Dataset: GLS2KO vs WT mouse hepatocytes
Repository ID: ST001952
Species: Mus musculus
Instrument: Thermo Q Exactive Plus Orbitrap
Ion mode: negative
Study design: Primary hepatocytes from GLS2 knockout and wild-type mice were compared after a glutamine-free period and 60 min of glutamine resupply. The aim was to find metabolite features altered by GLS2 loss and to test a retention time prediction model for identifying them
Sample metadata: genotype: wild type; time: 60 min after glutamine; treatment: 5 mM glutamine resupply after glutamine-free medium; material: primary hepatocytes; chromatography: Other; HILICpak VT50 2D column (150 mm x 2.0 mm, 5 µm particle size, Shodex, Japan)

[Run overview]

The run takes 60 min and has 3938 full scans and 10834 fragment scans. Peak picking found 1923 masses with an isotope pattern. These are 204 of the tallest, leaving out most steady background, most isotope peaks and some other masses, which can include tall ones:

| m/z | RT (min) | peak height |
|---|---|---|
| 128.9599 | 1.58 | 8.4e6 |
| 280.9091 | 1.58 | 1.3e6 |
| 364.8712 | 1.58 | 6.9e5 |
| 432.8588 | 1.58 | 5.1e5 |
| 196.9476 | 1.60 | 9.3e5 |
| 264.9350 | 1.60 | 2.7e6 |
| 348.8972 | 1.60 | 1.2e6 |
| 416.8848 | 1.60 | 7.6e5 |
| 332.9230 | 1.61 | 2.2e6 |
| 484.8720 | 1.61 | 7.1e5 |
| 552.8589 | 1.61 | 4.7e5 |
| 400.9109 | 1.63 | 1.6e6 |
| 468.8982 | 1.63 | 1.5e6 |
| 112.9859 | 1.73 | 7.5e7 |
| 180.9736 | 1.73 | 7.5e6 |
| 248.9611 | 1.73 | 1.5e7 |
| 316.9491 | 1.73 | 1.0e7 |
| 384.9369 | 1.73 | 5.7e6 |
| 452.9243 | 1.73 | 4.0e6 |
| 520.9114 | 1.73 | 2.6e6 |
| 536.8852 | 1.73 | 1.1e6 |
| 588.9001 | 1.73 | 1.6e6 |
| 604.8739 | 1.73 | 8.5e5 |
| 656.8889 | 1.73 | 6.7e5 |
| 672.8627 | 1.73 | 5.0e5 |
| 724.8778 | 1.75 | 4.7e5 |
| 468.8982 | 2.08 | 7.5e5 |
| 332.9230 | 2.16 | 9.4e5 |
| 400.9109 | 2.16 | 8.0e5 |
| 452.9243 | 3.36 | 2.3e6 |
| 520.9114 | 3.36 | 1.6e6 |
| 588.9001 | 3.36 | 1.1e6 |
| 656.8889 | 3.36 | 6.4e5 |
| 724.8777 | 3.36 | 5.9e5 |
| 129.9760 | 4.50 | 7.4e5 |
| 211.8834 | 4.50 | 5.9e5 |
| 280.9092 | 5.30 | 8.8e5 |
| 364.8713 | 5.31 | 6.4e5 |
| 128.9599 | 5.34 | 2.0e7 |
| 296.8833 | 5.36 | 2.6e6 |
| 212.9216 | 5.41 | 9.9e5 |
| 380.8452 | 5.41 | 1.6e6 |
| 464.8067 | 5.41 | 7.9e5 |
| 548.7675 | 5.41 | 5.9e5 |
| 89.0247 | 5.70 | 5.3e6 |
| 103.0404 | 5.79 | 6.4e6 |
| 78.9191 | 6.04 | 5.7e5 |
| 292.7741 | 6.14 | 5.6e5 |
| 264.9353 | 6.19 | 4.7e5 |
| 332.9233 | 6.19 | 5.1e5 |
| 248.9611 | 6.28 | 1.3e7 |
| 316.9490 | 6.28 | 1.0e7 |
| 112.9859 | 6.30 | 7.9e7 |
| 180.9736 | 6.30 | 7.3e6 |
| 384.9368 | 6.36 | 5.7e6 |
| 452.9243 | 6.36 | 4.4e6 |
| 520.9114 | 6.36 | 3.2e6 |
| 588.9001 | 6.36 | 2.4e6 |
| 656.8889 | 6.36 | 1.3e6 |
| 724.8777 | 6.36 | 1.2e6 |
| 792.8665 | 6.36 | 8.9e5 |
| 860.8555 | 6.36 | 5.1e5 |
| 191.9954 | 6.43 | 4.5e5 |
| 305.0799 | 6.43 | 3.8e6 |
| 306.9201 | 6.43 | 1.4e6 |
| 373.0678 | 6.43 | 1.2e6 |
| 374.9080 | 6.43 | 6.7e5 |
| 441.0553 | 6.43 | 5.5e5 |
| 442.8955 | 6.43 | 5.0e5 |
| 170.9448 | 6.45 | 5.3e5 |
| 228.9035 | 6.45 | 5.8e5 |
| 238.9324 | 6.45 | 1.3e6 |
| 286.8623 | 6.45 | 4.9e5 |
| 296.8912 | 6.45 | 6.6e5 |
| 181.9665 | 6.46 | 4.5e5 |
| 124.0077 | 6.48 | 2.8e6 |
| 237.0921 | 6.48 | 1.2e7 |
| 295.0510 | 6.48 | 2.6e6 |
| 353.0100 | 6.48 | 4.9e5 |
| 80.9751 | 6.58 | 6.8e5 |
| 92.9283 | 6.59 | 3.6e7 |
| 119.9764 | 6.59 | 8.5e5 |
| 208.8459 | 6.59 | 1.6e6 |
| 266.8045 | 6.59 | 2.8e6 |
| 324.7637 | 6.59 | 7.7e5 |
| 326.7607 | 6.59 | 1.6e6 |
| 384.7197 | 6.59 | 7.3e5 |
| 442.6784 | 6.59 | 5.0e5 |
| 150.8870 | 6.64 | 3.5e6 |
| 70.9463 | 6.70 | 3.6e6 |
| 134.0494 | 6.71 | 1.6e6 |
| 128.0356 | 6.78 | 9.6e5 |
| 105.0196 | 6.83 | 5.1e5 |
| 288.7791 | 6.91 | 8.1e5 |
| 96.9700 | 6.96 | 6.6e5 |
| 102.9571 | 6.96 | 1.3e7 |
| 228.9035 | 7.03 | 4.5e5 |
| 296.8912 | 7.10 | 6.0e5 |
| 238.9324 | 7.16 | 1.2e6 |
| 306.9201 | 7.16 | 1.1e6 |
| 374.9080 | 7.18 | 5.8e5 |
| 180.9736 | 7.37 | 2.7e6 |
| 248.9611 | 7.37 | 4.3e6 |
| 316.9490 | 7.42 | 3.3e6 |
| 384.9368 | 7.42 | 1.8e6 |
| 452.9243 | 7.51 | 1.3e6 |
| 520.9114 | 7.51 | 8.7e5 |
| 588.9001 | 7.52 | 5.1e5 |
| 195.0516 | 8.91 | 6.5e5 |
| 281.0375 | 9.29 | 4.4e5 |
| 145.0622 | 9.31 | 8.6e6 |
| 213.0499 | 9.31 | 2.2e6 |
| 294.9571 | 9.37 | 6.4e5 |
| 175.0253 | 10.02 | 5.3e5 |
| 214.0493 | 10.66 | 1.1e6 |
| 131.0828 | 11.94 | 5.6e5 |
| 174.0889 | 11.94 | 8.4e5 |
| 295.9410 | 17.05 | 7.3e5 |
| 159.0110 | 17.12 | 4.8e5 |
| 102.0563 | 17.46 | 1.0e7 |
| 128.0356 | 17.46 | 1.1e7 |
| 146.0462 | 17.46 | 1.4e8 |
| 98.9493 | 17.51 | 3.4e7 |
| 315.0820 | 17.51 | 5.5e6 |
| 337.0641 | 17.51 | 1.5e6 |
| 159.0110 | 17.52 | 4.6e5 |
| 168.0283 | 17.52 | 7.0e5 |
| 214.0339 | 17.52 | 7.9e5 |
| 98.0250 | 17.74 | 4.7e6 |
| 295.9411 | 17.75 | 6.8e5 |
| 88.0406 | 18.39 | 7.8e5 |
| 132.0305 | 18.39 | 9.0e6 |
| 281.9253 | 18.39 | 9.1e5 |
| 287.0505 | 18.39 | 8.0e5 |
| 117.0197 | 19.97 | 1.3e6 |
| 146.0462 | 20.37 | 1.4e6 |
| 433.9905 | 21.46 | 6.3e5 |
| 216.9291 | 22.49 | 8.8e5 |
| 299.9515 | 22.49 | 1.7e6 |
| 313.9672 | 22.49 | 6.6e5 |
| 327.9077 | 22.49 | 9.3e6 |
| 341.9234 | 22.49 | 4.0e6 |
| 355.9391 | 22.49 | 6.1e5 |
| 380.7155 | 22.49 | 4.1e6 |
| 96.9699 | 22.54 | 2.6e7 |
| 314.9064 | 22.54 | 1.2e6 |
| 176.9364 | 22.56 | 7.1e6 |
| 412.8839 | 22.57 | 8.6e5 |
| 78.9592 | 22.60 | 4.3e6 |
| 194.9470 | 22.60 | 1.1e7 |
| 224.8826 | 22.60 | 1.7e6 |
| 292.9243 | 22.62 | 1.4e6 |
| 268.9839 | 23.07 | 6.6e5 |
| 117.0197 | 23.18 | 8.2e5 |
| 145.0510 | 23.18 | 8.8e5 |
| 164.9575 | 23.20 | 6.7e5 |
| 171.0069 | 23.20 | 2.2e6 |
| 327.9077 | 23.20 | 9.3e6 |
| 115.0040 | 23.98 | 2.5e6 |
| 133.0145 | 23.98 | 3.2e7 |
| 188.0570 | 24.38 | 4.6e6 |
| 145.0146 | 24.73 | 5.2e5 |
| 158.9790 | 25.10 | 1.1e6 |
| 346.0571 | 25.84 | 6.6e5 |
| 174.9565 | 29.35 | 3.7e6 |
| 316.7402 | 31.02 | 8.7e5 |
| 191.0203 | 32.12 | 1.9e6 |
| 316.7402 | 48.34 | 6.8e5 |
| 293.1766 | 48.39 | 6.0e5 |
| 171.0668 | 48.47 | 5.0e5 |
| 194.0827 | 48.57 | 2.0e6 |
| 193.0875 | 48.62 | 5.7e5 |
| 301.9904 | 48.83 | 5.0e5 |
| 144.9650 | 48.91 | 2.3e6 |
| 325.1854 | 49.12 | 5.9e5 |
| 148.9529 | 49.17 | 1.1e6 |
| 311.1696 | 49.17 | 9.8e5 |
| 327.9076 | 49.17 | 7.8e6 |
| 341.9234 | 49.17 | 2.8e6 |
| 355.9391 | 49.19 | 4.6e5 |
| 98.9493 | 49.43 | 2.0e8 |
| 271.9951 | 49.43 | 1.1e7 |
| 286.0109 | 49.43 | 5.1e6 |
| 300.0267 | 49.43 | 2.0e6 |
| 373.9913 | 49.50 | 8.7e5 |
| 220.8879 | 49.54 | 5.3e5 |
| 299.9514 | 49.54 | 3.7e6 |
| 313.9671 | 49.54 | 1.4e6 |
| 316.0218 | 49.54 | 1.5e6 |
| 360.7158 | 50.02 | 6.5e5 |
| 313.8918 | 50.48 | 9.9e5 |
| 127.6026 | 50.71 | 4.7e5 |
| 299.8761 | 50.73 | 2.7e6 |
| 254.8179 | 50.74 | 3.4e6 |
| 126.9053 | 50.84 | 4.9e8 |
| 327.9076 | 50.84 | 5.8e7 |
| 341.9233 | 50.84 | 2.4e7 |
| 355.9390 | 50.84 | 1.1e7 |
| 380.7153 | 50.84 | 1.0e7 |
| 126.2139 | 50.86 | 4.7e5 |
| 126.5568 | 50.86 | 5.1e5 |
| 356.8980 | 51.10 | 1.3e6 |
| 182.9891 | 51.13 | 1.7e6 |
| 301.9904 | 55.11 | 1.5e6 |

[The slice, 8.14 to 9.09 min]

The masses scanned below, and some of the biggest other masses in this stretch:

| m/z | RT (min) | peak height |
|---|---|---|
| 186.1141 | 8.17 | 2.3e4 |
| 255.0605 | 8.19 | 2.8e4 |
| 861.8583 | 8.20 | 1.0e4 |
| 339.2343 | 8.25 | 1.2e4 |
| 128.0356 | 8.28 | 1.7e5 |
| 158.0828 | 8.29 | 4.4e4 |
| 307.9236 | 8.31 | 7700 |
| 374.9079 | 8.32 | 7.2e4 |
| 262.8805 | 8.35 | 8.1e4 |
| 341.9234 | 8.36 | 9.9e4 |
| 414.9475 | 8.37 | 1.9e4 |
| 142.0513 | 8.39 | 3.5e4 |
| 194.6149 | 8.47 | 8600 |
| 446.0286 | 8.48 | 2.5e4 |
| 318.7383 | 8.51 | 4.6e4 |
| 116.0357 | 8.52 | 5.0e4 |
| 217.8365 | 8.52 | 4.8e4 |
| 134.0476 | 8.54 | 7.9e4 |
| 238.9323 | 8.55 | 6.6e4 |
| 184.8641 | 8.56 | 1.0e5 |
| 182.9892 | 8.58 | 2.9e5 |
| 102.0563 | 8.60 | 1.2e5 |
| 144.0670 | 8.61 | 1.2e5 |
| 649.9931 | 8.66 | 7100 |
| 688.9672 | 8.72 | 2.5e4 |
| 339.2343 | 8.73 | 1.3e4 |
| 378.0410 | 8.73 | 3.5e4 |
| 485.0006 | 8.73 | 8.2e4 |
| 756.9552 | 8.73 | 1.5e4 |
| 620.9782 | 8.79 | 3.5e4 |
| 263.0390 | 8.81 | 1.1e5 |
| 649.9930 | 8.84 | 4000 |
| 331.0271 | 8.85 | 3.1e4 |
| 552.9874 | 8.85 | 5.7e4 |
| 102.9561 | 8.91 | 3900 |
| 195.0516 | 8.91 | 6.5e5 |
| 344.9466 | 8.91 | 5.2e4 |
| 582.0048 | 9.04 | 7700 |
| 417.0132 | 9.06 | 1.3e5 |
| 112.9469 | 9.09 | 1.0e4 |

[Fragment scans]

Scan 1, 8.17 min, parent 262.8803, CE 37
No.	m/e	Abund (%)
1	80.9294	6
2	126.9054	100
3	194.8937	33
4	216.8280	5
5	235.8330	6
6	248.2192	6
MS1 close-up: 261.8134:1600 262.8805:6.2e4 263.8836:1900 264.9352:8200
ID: Likely inorganic or metal-containing ion.

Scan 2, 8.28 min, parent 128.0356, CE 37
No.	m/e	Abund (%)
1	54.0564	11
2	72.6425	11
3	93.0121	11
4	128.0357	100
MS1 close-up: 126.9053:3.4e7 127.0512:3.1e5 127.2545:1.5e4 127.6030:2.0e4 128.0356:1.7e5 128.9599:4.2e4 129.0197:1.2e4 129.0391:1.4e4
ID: Best ion formula, uncertain: C5H6NO3-. A better scan would help confirm this.

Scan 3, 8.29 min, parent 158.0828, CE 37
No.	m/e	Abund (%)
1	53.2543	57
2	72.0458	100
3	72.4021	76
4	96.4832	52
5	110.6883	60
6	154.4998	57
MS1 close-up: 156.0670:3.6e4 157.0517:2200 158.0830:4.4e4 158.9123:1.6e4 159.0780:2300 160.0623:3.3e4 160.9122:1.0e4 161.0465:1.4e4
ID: Best ion formula, uncertain: C7H12NO3-. A better scan would help confirm this. Some main peaks are unassigned, so the spectrum may be mixed.

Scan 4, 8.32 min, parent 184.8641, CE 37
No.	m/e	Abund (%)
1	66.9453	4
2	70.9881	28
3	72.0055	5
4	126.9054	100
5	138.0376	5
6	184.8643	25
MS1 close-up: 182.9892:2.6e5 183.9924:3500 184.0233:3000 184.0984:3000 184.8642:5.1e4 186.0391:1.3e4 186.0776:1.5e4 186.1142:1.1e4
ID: Likely inorganic or metal-containing ion.

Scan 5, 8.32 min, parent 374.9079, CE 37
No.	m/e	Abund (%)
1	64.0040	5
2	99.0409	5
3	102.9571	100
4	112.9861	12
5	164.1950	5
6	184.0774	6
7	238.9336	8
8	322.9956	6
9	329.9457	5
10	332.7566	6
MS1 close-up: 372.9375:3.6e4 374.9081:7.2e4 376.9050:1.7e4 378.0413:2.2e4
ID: Likely salt cluster ion: C5H5O10ClNa5-. A better scan would help confirm this.

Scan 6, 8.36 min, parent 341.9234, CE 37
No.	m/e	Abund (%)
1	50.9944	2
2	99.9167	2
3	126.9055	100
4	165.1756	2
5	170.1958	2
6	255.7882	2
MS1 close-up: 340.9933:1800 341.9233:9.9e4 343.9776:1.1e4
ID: Likely inorganic or metal-containing ion.

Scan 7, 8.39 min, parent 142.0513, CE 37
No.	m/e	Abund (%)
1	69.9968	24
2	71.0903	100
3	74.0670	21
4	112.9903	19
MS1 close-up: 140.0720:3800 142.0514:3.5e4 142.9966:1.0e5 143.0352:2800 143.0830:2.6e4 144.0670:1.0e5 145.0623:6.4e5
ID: Best ion formula, uncertain: C6H8NO3-. Some main peaks are unassigned, so the spectrum may be mixed.

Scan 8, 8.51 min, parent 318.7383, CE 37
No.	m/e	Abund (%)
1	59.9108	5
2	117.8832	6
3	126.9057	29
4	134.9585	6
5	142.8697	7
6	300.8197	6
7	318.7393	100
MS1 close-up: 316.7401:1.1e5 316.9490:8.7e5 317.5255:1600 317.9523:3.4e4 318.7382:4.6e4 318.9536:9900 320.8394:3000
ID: Likely inorganic or metal-containing ion.

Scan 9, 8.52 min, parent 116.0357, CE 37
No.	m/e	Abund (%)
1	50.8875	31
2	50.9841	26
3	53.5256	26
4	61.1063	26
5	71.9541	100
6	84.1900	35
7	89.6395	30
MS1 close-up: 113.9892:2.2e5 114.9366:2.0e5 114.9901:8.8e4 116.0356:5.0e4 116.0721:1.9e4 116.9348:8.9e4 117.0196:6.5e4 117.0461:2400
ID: Best ion formula, uncertain: C4H6NO3-. A better scan would help confirm this. Some main peaks are unassigned, so the spectrum may be mixed.

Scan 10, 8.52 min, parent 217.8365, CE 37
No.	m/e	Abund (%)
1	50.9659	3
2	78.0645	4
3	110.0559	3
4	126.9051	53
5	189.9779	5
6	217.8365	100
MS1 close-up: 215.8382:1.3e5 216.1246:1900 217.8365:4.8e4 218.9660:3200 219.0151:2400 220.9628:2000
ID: Likely inorganic or metal-containing ion.

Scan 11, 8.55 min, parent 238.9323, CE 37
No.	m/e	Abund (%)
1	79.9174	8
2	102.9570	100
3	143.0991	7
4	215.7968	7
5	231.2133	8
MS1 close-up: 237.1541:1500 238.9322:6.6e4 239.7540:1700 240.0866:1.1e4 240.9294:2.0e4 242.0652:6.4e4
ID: Likely inorganic or metal-containing ion.

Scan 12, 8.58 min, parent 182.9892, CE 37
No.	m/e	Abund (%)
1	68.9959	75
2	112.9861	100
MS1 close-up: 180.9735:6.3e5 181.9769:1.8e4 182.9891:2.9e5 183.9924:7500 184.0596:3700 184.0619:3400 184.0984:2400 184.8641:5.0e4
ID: The ion is C3HF6O2-. Likely class: Organooxygen compounds. A better scan would help confirm this.
Fragment ions:
112.9861 C2F3O2-
68.9959 CF3-

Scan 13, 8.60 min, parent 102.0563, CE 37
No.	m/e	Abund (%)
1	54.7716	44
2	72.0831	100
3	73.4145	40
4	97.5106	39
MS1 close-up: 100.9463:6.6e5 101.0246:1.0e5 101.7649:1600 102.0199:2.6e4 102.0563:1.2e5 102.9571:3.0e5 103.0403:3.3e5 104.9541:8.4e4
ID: The ion is C4H8NO2-. A better scan would help confirm this. Some main peaks are unassigned, so the spectrum may be mixed.

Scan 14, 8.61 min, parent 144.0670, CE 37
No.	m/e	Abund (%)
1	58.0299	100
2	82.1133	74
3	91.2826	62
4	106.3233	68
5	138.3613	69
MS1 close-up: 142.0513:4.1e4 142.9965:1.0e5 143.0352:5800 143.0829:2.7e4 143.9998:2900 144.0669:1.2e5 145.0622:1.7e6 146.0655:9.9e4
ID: The ion is C6H10NO3-. A better scan would help confirm this. Some main peaks are unassigned, so the spectrum may be mixed.

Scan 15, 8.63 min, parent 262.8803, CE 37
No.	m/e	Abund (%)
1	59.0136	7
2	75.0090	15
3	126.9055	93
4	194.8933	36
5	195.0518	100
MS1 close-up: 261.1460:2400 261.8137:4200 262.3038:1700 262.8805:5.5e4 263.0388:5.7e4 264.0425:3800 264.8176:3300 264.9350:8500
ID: Likely inorganic or metal-containing ion. A better scan would help confirm this. The spectrum may be mixed.

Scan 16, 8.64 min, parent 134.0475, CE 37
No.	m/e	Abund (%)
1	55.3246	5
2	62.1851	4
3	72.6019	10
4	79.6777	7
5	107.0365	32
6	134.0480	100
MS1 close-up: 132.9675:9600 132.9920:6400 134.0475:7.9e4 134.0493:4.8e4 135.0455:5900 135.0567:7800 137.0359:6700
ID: The ion is C5H4N5-. A better scan would help confirm this.
Fragment ions:
134.0480 precursor
107.0365 C4H3N4-

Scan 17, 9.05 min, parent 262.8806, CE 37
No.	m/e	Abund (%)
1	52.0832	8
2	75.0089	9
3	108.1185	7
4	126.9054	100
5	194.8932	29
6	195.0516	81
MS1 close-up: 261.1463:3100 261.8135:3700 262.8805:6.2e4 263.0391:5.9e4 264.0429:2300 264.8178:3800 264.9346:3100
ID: Likely inorganic or metal-containing ion.

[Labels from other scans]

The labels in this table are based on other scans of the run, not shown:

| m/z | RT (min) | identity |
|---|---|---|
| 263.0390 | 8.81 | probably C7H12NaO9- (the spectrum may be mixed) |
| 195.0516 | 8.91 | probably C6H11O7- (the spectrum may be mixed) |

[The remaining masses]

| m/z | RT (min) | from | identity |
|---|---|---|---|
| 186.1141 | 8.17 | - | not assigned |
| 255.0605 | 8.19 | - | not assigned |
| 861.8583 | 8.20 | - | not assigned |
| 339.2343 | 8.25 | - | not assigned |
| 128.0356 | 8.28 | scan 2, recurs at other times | tentatively C5H6NO3- (perhaps background, or a peak's tail) |
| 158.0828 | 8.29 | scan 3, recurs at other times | tentatively C7H12NO3- (the spectrum may be mixed) (perhaps background, or a peak's tail) |
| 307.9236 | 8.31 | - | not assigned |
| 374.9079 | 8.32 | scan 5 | probably a salt cluster ion |
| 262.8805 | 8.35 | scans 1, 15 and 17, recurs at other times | probably an inorganic or metal-containing ion (perhaps background, or a peak's tail) |
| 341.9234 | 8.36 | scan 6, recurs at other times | probably an inorganic or metal-containing ion (perhaps background, or a peak's tail) |
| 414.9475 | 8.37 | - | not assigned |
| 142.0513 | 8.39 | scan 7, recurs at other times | tentatively C6H8NO3- (the spectrum may be mixed) (perhaps background, or a peak's tail) |
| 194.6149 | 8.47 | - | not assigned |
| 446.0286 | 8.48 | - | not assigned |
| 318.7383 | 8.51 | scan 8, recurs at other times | probably an inorganic or metal-containing ion (perhaps background, or a peak's tail) |
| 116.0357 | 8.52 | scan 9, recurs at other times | tentatively C4H6NO3- (the spectrum may be mixed) (perhaps background, or a peak's tail) |
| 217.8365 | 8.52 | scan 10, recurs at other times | probably an inorganic or metal-containing ion (perhaps background, or a peak's tail) |
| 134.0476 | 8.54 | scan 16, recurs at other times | probably C5H4N5- (perhaps background, or a peak's tail) |
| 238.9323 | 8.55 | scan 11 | probably an inorganic or metal-containing ion |
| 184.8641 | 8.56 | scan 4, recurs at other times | probably an inorganic or metal-containing ion (perhaps background, or a peak's tail) |
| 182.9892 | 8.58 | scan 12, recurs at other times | probably C3HF6O2- (perhaps background, or a peak's tail) |
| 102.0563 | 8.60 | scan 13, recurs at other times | probably C4H8NO2- (the spectrum may be mixed) (perhaps background, or a peak's tail) |
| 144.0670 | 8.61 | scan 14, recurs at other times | probably C6H10NO3- (the spectrum may be mixed) (perhaps background, or a peak's tail) |
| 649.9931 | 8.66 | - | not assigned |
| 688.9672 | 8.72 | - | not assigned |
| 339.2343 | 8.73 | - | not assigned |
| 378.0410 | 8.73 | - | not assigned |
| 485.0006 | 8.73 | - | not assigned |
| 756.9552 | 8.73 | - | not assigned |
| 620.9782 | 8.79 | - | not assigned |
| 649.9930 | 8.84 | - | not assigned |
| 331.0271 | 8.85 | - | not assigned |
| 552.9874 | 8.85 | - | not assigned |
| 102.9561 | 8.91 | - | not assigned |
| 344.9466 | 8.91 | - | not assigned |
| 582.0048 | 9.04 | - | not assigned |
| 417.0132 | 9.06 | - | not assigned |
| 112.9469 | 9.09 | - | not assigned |